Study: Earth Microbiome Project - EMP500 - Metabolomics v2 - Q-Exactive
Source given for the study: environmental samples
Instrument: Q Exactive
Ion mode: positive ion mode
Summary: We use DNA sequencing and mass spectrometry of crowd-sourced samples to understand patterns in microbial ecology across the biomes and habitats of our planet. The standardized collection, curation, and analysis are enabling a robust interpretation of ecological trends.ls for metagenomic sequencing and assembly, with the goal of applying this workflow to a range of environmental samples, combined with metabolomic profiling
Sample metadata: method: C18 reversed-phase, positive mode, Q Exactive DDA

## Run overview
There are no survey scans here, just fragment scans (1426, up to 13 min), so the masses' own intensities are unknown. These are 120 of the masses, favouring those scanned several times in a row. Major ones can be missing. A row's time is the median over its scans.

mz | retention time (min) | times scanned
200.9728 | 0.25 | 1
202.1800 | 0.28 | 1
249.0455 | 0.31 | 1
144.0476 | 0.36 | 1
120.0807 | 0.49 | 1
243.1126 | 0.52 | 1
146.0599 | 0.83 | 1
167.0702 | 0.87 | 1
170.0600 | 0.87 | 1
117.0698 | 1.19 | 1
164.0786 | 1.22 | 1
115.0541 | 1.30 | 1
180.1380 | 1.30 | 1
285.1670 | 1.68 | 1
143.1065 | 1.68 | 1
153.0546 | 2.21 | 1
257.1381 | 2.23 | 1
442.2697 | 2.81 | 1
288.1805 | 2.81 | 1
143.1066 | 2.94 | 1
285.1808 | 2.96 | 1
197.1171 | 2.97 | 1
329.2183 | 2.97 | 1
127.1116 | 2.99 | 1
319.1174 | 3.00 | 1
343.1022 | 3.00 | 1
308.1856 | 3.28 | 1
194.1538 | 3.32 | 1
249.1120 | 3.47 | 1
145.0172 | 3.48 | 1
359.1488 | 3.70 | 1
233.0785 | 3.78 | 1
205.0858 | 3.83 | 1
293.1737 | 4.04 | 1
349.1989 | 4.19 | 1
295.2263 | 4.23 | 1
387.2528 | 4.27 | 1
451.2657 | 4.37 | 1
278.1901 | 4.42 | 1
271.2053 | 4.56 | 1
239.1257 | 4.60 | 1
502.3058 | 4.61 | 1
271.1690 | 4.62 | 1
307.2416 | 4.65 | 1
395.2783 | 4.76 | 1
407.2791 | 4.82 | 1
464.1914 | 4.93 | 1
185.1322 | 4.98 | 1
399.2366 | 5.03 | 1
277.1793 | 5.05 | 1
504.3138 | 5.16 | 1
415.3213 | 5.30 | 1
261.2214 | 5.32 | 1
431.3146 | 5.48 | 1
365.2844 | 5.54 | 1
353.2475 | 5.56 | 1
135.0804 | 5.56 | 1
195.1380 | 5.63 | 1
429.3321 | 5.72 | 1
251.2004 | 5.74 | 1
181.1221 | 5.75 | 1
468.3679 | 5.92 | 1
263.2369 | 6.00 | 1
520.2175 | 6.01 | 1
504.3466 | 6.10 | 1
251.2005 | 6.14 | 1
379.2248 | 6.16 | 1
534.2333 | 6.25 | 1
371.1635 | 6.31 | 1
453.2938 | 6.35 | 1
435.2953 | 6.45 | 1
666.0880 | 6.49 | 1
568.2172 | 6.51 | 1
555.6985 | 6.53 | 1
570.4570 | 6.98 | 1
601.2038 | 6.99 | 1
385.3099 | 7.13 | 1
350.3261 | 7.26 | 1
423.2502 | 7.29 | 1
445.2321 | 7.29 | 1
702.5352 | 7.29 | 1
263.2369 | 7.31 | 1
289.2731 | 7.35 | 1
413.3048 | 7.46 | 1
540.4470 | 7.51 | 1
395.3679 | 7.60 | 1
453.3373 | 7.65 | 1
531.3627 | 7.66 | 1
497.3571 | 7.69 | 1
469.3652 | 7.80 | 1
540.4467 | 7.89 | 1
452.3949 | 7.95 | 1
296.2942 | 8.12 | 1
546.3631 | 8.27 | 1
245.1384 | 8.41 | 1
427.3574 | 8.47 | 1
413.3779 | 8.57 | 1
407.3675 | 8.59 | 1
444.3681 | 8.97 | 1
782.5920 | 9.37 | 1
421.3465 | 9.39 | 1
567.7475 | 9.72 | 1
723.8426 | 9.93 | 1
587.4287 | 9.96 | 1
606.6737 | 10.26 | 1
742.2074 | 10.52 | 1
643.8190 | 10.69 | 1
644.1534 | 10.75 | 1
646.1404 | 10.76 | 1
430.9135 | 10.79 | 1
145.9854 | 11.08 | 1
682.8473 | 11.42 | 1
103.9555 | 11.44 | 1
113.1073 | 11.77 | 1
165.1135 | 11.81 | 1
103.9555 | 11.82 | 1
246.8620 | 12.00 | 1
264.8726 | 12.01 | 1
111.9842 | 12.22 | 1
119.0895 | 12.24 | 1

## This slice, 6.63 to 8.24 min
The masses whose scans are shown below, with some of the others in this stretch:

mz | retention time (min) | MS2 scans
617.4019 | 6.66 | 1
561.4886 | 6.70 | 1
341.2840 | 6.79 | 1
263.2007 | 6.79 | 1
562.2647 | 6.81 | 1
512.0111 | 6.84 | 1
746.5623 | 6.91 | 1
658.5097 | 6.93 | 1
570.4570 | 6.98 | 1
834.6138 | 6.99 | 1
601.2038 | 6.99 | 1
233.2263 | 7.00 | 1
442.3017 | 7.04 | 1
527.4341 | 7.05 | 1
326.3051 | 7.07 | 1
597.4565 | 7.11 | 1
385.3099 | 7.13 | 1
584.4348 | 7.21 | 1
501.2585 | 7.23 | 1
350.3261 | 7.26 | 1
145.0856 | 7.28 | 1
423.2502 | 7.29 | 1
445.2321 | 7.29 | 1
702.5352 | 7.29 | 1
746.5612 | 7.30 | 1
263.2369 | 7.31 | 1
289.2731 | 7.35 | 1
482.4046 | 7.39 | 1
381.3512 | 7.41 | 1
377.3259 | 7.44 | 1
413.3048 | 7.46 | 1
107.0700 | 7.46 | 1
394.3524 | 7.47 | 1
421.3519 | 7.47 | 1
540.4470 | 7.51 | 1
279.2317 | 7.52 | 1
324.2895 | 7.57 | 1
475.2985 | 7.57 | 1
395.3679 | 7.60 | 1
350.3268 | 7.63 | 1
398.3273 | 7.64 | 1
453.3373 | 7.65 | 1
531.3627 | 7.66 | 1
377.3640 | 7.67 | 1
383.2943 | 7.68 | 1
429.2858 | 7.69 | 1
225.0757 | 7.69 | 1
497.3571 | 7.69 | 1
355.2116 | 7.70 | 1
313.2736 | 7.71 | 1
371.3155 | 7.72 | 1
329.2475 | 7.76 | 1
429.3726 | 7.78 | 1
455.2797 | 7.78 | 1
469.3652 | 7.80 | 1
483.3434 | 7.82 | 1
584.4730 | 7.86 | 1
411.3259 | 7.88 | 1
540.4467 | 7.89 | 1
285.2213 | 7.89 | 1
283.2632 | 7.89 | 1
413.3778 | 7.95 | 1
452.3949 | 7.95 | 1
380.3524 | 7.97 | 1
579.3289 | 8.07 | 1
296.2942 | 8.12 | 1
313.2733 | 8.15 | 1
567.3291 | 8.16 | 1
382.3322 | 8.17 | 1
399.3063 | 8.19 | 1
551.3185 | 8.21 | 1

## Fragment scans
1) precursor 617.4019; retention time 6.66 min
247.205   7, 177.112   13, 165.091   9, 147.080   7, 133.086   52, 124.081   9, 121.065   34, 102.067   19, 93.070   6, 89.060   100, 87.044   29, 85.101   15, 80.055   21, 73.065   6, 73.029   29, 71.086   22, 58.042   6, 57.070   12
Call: By mass alone: 133.086 C6H13O3+, 121.065 C8H9O+, 93.070 C7H9+, 89.060 C4H9O2+, 87.044 C4H7O2+, 85.101 C6H13+, 73.065 C4H9O+, 73.029 C3H5O2+, 71.086 C5H11+, 57.070 C4H9+. Often a marker: 133.086 (polyethylene glycol unit), 89.060 (polyethylene glycol unit); isomers are possible. Candidate ion formulas, none certain: C34H58NaO8+ 0.13. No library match.

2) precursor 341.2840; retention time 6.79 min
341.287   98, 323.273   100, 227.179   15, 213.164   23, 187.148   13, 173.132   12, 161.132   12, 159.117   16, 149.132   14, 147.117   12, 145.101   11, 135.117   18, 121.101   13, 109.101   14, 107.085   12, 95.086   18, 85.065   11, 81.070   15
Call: Level 2: Lithocholic acid | C24H40O3 | [M+H-2H2O]+ | CC(CCC(=O)O)C1CCC2C3CCC4CC(O)CCC4(C)C3CCC12C.
Assigned peaks: 341.287 = C24H37O+ precursor | 323.273 = C24H35+ (H2O lost) | 227.179 = C17H23+ | 213.164 = C16H21+ | 187.148 = C14H19+ | 173.132 = C13H17+ | 161.132 = C12H17+ | 159.117 = C12H15+ | 149.132 = C11H17+ | 147.117 = C11H15+ | 145.101 = C11H13+ | 135.117 = C10H15+ | 121.101 = C9H13+ | 109.101 = C8H13+ | 107.085 = C8H11+ | 95.086 = C7H11+ | 85.065 = C5H9O+ | 81.070 = C6H9+

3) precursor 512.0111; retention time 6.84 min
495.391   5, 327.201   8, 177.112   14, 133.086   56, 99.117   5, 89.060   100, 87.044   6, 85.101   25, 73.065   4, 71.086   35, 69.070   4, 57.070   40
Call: By mass alone: 133.086 C6H13O3+, 89.060 C4H9O2+, 87.044 C4H7O2+, 85.101 C6H13+, 71.086 C5H11+, 57.070 C4H9+. Often a marker: 133.086 (polyethylene glycol unit), 89.060 (polyethylene glycol unit); isomers are possible. Formula: undetermined. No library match.

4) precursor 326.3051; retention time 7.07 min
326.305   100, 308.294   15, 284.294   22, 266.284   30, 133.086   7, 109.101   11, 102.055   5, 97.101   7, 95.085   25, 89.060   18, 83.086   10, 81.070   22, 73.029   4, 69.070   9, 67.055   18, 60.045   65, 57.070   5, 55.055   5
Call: Likely the lipid Cer 20:0;O2 (C20H41NO3, [M+H-H2O]+). (p = 0.78).
Assigned peaks: 326.305 = C20H40NO2+ precursor | 308.294 = C20H38NO+ (H2O lost) | 284.294 = C18H38NO+ (C2H2O lost) | 266.284 = C18H36N+ (C2H4O2 lost) | 109.101 = C8H13+ | 102.055 = C4H8NO2+ | 97.101 = C7H13+ | 95.085 = C7H11+ | 83.086 = C6H11+ | 81.070 = C6H9+ | 73.029 = C3H5O2+ | 69.070 = C5H9+ | 67.055 = C5H7+ | 60.045 = C2H6NO+ | 57.070 = C4H9+ | 55.055 = C4H7+

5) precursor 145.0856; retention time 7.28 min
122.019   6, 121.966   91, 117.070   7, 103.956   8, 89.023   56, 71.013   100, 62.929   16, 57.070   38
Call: C7H13O3+; most likely C7H12O3 as [M+H]+. No structure assigned. (p = 0.99).
Ranked candidates for C7H12O3 [M+H]+: butyl 3-oxopropanoate, CCCCOC(=O)CC=O, p=0.42 | not listed, p=0.58
Assigned peaks: 89.023 = C3H5O3+ (C4H8 lost) | 71.013 = C3H3O2+ (C4H10O lost) | 57.070 = C4H9+ (C3H4O3 lost)

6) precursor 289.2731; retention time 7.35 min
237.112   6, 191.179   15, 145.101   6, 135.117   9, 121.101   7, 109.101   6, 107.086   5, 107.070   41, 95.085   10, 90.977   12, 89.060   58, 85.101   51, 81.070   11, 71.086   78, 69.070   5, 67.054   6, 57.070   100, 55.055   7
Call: C17H37O3+; most likely C17H36O3 as [M+H]+. No structure assigned. (p = 0.96).
Ranked candidates for C17H36O3 [M+H]+: 2-(2-tridecoxyethoxy)ethanol, CCCCCCCCCCCCCOCCOCCO, p=0.27 | not listed, p=0.73
Assigned peaks: 191.179 = C14H23+ | 135.117 = C10H15+ | 121.101 = C9H13+ | 109.101 = C8H13+ | 107.086 = C8H11+ | 107.070 = C4H11O3+ | 95.085 = C7H11+ | 85.101 = C6H13+ | 81.070 = C6H9+ | 71.086 = C5H11+ | 69.070 = C5H9+ | 67.054 = C5H7+ | 57.070 = C4H9+ | 55.055 = C4H7+

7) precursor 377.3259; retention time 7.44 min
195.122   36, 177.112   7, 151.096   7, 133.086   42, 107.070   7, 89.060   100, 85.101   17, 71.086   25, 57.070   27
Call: Tentatively 2-[2-[2-(2-tridecoxyethoxy)ethoxy]ethoxy]ethanol, CCCCCCCCCCCCCOCCOCCOCCOCCO or a related isomer (C21H44O5, [M+H]+). (p = 0.58). Likely class: Organooxygen compounds.
Assigned peaks: 195.122 = C8H19O5+ | 151.096 = C6H15O4+ | 107.070 = C4H11O3+ | 85.101 = C6H13+ | 71.086 = C5H11+ | 57.070 = C4H9+

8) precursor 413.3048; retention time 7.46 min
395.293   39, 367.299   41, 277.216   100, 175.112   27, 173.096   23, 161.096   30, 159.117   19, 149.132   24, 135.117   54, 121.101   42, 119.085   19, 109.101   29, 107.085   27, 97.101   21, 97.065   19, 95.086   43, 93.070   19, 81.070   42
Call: C27H41O3+; most likely C27H40O3 as [M+H]+. No structure assigned. (p = 0.94).
Ranked candidates for C27H40O3 [M+H]+: CC(CCCC(C)C1CCC2C3C=CC4=CC(=O)CCC4(C)C3CCC12C)C(=O)O (in silico), p=0.15 | COC(=O)CCCCC(C)C1CCC2C3C=CC4=CC(=O)CCC4(C)C3CCC12C, p=0.04 | not listed, p=0.81
Assigned peaks: 395.293 = C27H39O2+ (H2O lost) | 367.299 = C26H39O+ (CH2O2 lost) | 277.216 = C18H29O2+ | 175.112 = C12H15O+ | 173.096 = C12H13O+ | 161.096 = C11H13O+ | 159.117 = C12H15+ | 149.132 = C11H17+ | 135.117 = C10H15+ | 121.101 = C9H13+ | 119.085 = C9H11+ | 109.101 = C8H13+ | 107.085 = C8H11+ | 97.101 = C7H13+ | 97.065 = C6H9O+ | 95.086 = C7H11+ | 93.070 = C7H9+ | 81.070 = C6H9+

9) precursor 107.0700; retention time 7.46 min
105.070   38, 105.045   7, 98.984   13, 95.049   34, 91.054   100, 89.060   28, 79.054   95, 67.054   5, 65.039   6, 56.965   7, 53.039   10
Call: The ion is C4H11O3+. This scan alone may not settle the call.

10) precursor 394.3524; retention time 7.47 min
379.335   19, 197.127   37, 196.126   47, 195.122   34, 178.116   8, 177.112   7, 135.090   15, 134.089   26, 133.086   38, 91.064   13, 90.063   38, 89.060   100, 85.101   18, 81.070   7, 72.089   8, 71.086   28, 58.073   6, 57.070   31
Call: Appears at about the same time as scan 7, and the two masses fit one molecule, C21H44O5, as [M+H]+ there and [M+NH4]+ here. Tentatively 2-[2-[2-(2-tridecoxyethoxy)ethoxy]ethoxy]ethanol, CCCCCCCCCCCCCOCCOCCOCCOCCO or a related isomer (C21H44O5, [M+NH4]+). (p = 0.50). Likely class: Organooxygen compounds.
Ranked candidates for C21H44O5 [M+NH4]+: 2-[2-[2-(2-tridecoxyethoxy)ethoxy]ethoxy]ethanol, CCCCCCCCCCCCCOCCOCCOCCOCCO, p=0.40 | 2-[2-[2-[2-(11-methyldodecoxy)ethoxy]ethoxy]ethoxy]ethanol, CC(C)CCCCCCCCCCOCCOCCOCCOCCO, p=0.03 | not listed, p=0.57
Assigned peaks: 195.122 = C8H19O5+ | 85.101 = C6H13+ | 81.070 = C6H9+ | 71.086 = C5H11+ | 57.070 = C4H9+

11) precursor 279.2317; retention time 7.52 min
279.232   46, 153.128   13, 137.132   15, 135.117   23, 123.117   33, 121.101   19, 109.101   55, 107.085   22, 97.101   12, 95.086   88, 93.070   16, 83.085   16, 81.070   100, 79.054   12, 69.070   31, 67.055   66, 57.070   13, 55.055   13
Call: The ion is C18H31O2+. May be an in-source fragment. (p = 1.00).
Assigned peaks: 279.232 = C18H31O2+ precursor | 153.128 = C10H17O+ | 137.132 = C10H17+ | 135.117 = C10H15+ | 123.117 = C9H15+ | 121.101 = C9H13+ | 109.101 = C8H13+ | 107.085 = C8H11+ | 97.101 = C7H13+ | 95.086 = C7H11+ | 93.070 = C7H9+ | 83.085 = C6H11+ | 81.070 = C6H9+ | 79.054 = C6H7+ | 69.070 = C5H9+ | 67.055 = C5H7+ | 57.070 = C4H9+ | 55.055 = C4H7+

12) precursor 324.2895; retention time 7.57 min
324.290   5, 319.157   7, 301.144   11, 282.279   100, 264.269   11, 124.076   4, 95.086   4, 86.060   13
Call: The ion is C20H38NO2+. (p = 1.00).
Assigned peaks: 324.290 = C20H38NO2+ precursor | 282.279 = C18H36NO+ (C2H2O lost) | 264.269 = C18H34N+ (C2H4O2 lost) | 124.076 = C7H10NO+ | 95.086 = C7H11+ | 86.060 = C4H8NO+

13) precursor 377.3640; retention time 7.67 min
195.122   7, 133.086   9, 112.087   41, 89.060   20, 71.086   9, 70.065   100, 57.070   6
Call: By mass alone: 133.086 C6H13O3+, 112.087 C5H10N3+, 89.060 C4H9O2+, 71.086 C5H11+, 70.065 C4H8N+, 57.070 C4H9+. Often a marker: 89.060 (polyethylene glycol unit), 70.065 (proline immonium); isomers are possible. Candidate ion formulas, none certain: C23H45N4+ 0.46. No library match.

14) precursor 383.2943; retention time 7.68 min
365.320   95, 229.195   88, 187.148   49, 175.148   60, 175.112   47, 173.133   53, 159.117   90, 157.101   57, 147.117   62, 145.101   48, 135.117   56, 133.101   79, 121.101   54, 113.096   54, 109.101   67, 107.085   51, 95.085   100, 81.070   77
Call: By mass alone: 173.133 C13H17+, 159.117 C12H15+, 157.101 C12H13+, 147.117 C11H15+, 145.101 C11H13+, 135.117 C10H15+, 133.101 C10H13+, 121.101 C9H13+, 113.096 C7H13O+, 109.101 C8H13+, 107.085 C8H11+, 95.085 C7H11+, 81.070 C6H9+. Formula: undetermined. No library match.

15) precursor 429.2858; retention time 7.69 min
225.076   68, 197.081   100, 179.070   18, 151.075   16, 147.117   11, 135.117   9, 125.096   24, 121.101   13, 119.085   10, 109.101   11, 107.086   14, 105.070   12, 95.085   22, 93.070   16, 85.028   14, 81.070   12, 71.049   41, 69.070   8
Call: C23H41O7+; most likely C23H40O7 as [M+H]+. No structure assigned. This scan alone may not settle the call. (p = 0.81).
Assigned peaks: 225.076 = C11H13O5+ | 197.081 = C10H13O4+ | 179.070 = C10H11O3+ | 151.075 = C9H11O2+ | 147.117 = C11H15+ | 135.117 = C10H15+ | 125.096 = C8H13O+ | 121.101 = C9H13+ | 119.085 = C9H11+ | 109.101 = C8H13+ | 107.086 = C8H11+ | 105.070 = C8H9+ | 95.085 = C7H11+ | 93.070 = C7H9+ | 85.028 = C4H5O2+ | 81.070 = C6H9+ | 71.049 = C4H7O+ | 69.070 = C5H9+

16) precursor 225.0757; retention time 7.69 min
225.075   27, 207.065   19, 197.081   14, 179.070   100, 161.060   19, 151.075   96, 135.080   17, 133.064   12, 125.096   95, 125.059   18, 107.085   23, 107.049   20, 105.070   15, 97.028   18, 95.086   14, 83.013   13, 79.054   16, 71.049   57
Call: The ion is C11H13O5+. (p = 1.00).
Assigned peaks: 225.075 = C11H13O5+ precursor | 207.065 = C11H11O4+ (H2O lost) | 197.081 = C10H13O4+ (CO lost) | 179.070 = C10H11O3+ (CH2O2 lost) | 161.060 = C10H9O2+ (CH2O2 + H2O lost) | 151.075 = C9H11O2+ (C2H2O3 lost) | 135.080 = C9H11O+ (C2H2O4 lost) | 133.064 = C9H9O+ (C2H4O4 lost) | 125.096 = C8H13O+ (C3O4 lost) | 125.059 = C7H9O2+ | 107.085 = C8H11+ | 107.049 = C7H7O+ | 105.070 = C8H9+ | 97.028 = C5H5O2+ | 95.086 = C7H11+ | 83.013 = C4H3O2+ | 79.054 = C6H7+ | 71.049 = C4H7O+

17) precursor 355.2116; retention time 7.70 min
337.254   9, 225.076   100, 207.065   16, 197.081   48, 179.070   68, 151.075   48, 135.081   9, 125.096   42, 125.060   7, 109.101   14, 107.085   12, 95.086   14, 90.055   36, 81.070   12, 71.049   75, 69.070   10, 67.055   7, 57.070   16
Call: C19H31O6+; most likely C19H30O6 as [M+H]+. No structure assigned. (p = 0.81).
Assigned peaks: 225.076 = C11H13O5+ | 197.081 = C10H13O4+ | 179.070 = C10H11O3+ | 151.075 = C9H11O2+ | 135.081 = C9H11O+ | 125.096 = C8H13O+ | 125.060 = C7H9O2+ | 109.101 = C8H13+ | 107.085 = C8H11+ | 95.086 = C7H11+ | 81.070 = C6H9+ | 71.049 = C4H7O+ | 69.070 = C5H9+ | 67.055 = C5H7+ | 57.070 = C4H9+

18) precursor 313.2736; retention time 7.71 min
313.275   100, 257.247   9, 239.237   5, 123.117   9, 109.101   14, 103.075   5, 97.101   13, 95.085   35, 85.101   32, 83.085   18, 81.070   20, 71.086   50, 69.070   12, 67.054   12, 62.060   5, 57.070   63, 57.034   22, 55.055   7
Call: The ion is C19H37O3+. (p = 1.00).
Assigned peaks: 313.275 = C19H37O3+ precursor | 257.247 = C16H33O2+ (C3H4O lost) | 239.237 = C16H31O+ (C3H6O2 lost) | 123.117 = C9H15+ | 109.101 = C8H13+ | 103.075 = C5H11O2+ | 97.101 = C7H13+ | 95.085 = C7H11+ | 85.101 = C6H13+ | 83.085 = C6H11+ | 81.070 = C6H9+ | 71.086 = C5H11+ | 69.070 = C5H9+ | 67.054 = C5H7+ | 57.070 = C4H9+ | 57.034 = C3H5O+ | 55.055 = C4H7+

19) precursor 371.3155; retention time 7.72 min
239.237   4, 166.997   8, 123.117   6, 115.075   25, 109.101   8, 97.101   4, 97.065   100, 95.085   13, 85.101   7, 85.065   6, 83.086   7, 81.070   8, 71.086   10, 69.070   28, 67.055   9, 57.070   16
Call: C22H43O4+; most likely C22H42O4 as [M+H]+. No structure assigned. (p = 0.87).
Assigned peaks: 239.237 = C16H31O+ | 123.117 = C9H15+ | 115.075 = C6H11O2+ | 109.101 = C8H13+ | 97.101 = C7H13+ | 97.065 = C6H9O+ | 95.085 = C7H11+ | 85.101 = C6H13+ | 85.065 = C5H9O+ | 83.086 = C6H11+ | 81.070 = C6H9+ | 71.086 = C5H11+ | 69.070 = C5H9+ | 67.055 = C5H7+ | 57.070 = C4H9+

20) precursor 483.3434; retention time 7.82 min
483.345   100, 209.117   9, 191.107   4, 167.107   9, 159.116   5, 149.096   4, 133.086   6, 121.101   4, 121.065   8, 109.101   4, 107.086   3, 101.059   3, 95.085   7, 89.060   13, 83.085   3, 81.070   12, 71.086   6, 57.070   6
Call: The ion is C29H48NaO4+. This ion alone may not settle the call. (p = 0.94).
Assigned peaks: 483.345 = C29H48NaO4+ precursor | 209.117 = C12H17O3+ | 191.107 = C12H15O2+ | 167.107 = C10H15O2+ | 159.116 = C12H15+ | 149.096 = C10H13O+ | 121.101 = C9H13+ | 121.065 = C8H9O+ | 109.101 = C8H13+ | 107.086 = C8H11+ | 101.059 = C5H9O2+ | 95.085 = C7H11+ | 83.085 = C6H11+ | 81.070 = C6H9+ | 71.086 = C5H11+ | 57.070 = C4H9+

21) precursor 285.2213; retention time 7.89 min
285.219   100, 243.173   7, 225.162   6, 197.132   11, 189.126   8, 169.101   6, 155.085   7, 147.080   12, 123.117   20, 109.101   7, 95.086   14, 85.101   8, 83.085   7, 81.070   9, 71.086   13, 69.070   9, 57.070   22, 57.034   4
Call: Candidate ion formulas, none certain: C20H29O+ 0.77. Under C20H29O+: assigned product ions: 197.132 C15H17+, 189.126 C13H17O+, 169.101 C13H13+, 155.085 C12H11+, 147.080 C10H11O+, 123.117 C9H15+, 109.101 C8H13+, 95.086 C7H11+, 85.101 C6H13+, 83.085 C6H11+, 81.070 C6H9+, 71.086 C5H11+, 69.070 C5H9+, 57.070 C4H9+, 57.034 C3H5O+. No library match.

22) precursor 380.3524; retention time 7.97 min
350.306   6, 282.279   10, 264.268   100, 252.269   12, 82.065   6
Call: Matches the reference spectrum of C6-ceramide. Formula C24H47NO3, ion [M+H-H2O]+, structure C(C)CCCC(O)=NC(CO)C(O)C=CCCCCCCCCCCCCC. The spectrum does not place double bonds or branches.
Assigned peaks: 282.279 = C18H36NO+ (C6H10O lost) | 264.268 = C18H34N+ | 252.269 = C17H34N+ | 82.065 = C5H8N+

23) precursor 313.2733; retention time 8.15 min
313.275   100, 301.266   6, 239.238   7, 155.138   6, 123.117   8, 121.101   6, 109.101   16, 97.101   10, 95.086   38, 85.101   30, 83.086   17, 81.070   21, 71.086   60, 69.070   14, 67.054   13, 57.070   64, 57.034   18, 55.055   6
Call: The ion is C19H37O3+. (p = 1.00).
Assigned peaks: 313.275 = C19H37O3+ precursor | 239.238 = C16H31O+ (C3H6O2 lost) | 123.117 = C9H15+ | 121.101 = C9H13+ | 109.101 = C8H13+ | 97.101 = C7H13+ | 95.086 = C7H11+ | 85.101 = C6H13+ | 83.086 = C6H11+ | 81.070 = C6H9+ | 71.086 = C5H11+ | 69.070 = C5H9+ | 67.054 = C5H7+ | 57.070 = C4H9+ | 57.034 = C3H5O+ | 55.055 = C4H7+

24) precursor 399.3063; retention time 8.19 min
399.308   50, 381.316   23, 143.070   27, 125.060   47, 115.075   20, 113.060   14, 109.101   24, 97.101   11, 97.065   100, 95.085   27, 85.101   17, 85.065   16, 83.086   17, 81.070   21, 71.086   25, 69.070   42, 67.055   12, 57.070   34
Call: By mass alone: 143.070 C7H11O3+, 125.060 C7H9O2+, 115.075 C6H11O2+, 113.060 C6H9O2+, 109.101 C8H13+, 97.101 C7H13+, 97.065 C6H9O+, 95.085 C7H11+, 85.101 C6H13+, 85.065 C5H9O+, 83.086 C6H11+, 81.070 C6H9+, 71.086 C5H11+, 69.070 C5H9+, 67.055 C5H7+, 57.070 C4H9+. Formula: undetermined. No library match.

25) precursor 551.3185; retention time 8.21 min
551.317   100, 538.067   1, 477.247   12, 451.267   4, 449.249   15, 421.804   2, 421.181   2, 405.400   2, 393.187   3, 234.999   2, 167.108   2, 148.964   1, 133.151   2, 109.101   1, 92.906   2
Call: C28H48NaO9+; most likely C28H48O9 as [M+Na]+. No structure assigned. This ion alone may not settle the call. (p = 0.80).
Assigned peaks: 551.317 = C28H48NaO9+ precursor | 477.247 = C24H38NaO8+ (C4H10O lost) | 451.267 = C23H40NaO7+ | 449.249 = C23H38NaO7+ | 393.187 = C19H30NaO7+ | 109.101 = C8H13+

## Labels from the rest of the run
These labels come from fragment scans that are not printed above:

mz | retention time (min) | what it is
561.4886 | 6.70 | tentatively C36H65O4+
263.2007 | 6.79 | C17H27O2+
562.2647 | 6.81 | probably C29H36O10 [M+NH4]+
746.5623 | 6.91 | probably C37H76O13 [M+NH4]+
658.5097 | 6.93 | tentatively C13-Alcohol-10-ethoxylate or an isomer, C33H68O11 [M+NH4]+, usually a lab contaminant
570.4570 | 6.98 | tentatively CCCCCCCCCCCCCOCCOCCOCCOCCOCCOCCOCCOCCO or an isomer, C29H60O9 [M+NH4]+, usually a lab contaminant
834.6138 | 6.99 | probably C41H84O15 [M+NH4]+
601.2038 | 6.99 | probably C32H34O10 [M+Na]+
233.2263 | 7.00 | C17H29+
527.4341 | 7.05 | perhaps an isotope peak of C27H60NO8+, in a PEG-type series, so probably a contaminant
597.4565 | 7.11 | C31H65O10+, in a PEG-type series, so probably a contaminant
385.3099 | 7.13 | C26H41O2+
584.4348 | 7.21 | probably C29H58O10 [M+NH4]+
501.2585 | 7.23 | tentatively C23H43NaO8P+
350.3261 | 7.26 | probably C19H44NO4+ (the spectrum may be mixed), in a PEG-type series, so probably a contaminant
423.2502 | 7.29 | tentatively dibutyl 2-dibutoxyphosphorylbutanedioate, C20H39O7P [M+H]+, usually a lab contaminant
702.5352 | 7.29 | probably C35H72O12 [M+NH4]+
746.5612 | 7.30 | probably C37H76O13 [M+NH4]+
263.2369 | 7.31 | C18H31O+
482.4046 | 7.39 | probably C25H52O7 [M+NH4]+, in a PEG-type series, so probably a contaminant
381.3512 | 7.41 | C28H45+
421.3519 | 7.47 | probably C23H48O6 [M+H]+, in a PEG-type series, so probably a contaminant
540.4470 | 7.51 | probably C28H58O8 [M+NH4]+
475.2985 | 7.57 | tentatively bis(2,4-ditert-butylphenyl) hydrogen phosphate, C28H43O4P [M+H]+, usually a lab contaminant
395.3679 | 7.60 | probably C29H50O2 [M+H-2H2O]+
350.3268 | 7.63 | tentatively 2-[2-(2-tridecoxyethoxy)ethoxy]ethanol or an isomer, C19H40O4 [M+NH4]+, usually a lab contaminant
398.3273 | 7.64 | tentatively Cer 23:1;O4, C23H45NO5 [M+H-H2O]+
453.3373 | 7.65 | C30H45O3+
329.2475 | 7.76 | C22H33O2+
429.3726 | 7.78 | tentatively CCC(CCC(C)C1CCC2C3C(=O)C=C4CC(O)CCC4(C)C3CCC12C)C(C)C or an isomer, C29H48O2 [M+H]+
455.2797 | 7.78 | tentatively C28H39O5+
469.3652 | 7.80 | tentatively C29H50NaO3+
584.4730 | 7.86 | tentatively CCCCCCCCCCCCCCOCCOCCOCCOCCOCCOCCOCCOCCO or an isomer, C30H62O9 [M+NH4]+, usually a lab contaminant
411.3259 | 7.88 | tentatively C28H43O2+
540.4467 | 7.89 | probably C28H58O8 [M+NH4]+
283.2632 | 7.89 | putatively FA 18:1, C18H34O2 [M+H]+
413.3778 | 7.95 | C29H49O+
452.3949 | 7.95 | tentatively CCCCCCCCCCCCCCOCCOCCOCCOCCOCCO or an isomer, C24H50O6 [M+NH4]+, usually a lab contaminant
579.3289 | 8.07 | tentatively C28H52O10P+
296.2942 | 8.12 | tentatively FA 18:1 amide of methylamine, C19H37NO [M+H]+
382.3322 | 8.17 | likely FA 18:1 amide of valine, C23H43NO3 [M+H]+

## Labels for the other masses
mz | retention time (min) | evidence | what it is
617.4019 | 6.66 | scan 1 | unknown
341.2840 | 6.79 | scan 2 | putatively Lithocholic acid, C24H40O3 [M+H-2H2O]+
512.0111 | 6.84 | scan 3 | unknown
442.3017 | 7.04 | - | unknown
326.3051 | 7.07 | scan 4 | likely Cer 20:0;O2, C20H41NO3 [M+H-H2O]+
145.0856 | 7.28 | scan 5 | probably C7H12O3 [M+H]+
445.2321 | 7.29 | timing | probably [M+Na]+ of the molecule that gives 423.2502 (tentatively dibutyl 2-dibutoxyphosphorylbutanedioate), usually a lab contaminant
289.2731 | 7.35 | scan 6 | probably C17H36O3 [M+H]+, in a PEG-type series, so probably a contaminant
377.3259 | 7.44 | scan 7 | tentatively 2-[2-[2-(2-tridecoxyethoxy)ethoxy]ethoxy]ethanol or an isomer, C21H44O5 [M+H]+, usually a lab contaminant
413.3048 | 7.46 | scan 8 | probably C27H40O3 [M+H]+
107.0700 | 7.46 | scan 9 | probably C4H11O3+
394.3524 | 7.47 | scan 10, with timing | probably [M+NH4]+ of the molecule that gives 377.3259 (C21H44O5), usually a lab contaminant
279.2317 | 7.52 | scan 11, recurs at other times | C18H31O2+ (perhaps background, or a peak's tail)
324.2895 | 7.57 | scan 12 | C20H38NO2+
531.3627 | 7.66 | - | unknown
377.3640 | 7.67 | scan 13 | unknown
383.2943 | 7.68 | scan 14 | unknown
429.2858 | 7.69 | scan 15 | probably C23H40O7 [M+H]+
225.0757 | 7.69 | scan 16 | C11H13O5+
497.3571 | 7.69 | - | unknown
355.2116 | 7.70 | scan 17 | probably C19H30O6 [M+H]+
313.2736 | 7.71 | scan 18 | C19H37O3+
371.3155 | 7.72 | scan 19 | probably C22H42O4 [M+H]+
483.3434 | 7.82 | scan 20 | probably C29H48NaO4+
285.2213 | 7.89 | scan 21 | unknown
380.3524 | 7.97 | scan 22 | putatively C6-ceramide or an isomer, C24H47NO3 [M+H-H2O]+
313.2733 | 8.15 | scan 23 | C19H37O3+
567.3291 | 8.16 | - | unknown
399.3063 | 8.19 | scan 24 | unknown
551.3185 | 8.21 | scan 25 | probably C28H48O9 [M+Na]+

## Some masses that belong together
- At 7.29 min, 2 masses probably come from one molecule, tentatively dibutyl 2-dibutoxyphosphorylbutanedioate (C20H39O7P), usually a lab contaminant: 423.2502 [M+H]+ and 445.2321 [M+Na]+.
- At 7.44 min, 2 masses probably come from one molecule, tentatively 2-[2-[2-(2-tridecoxyethoxy)ethoxy]ethoxy]ethanol or an isomer (C21H44O5), usually a lab contaminant: 377.3259 [M+H]+ and 394.3524 [M+NH4]+.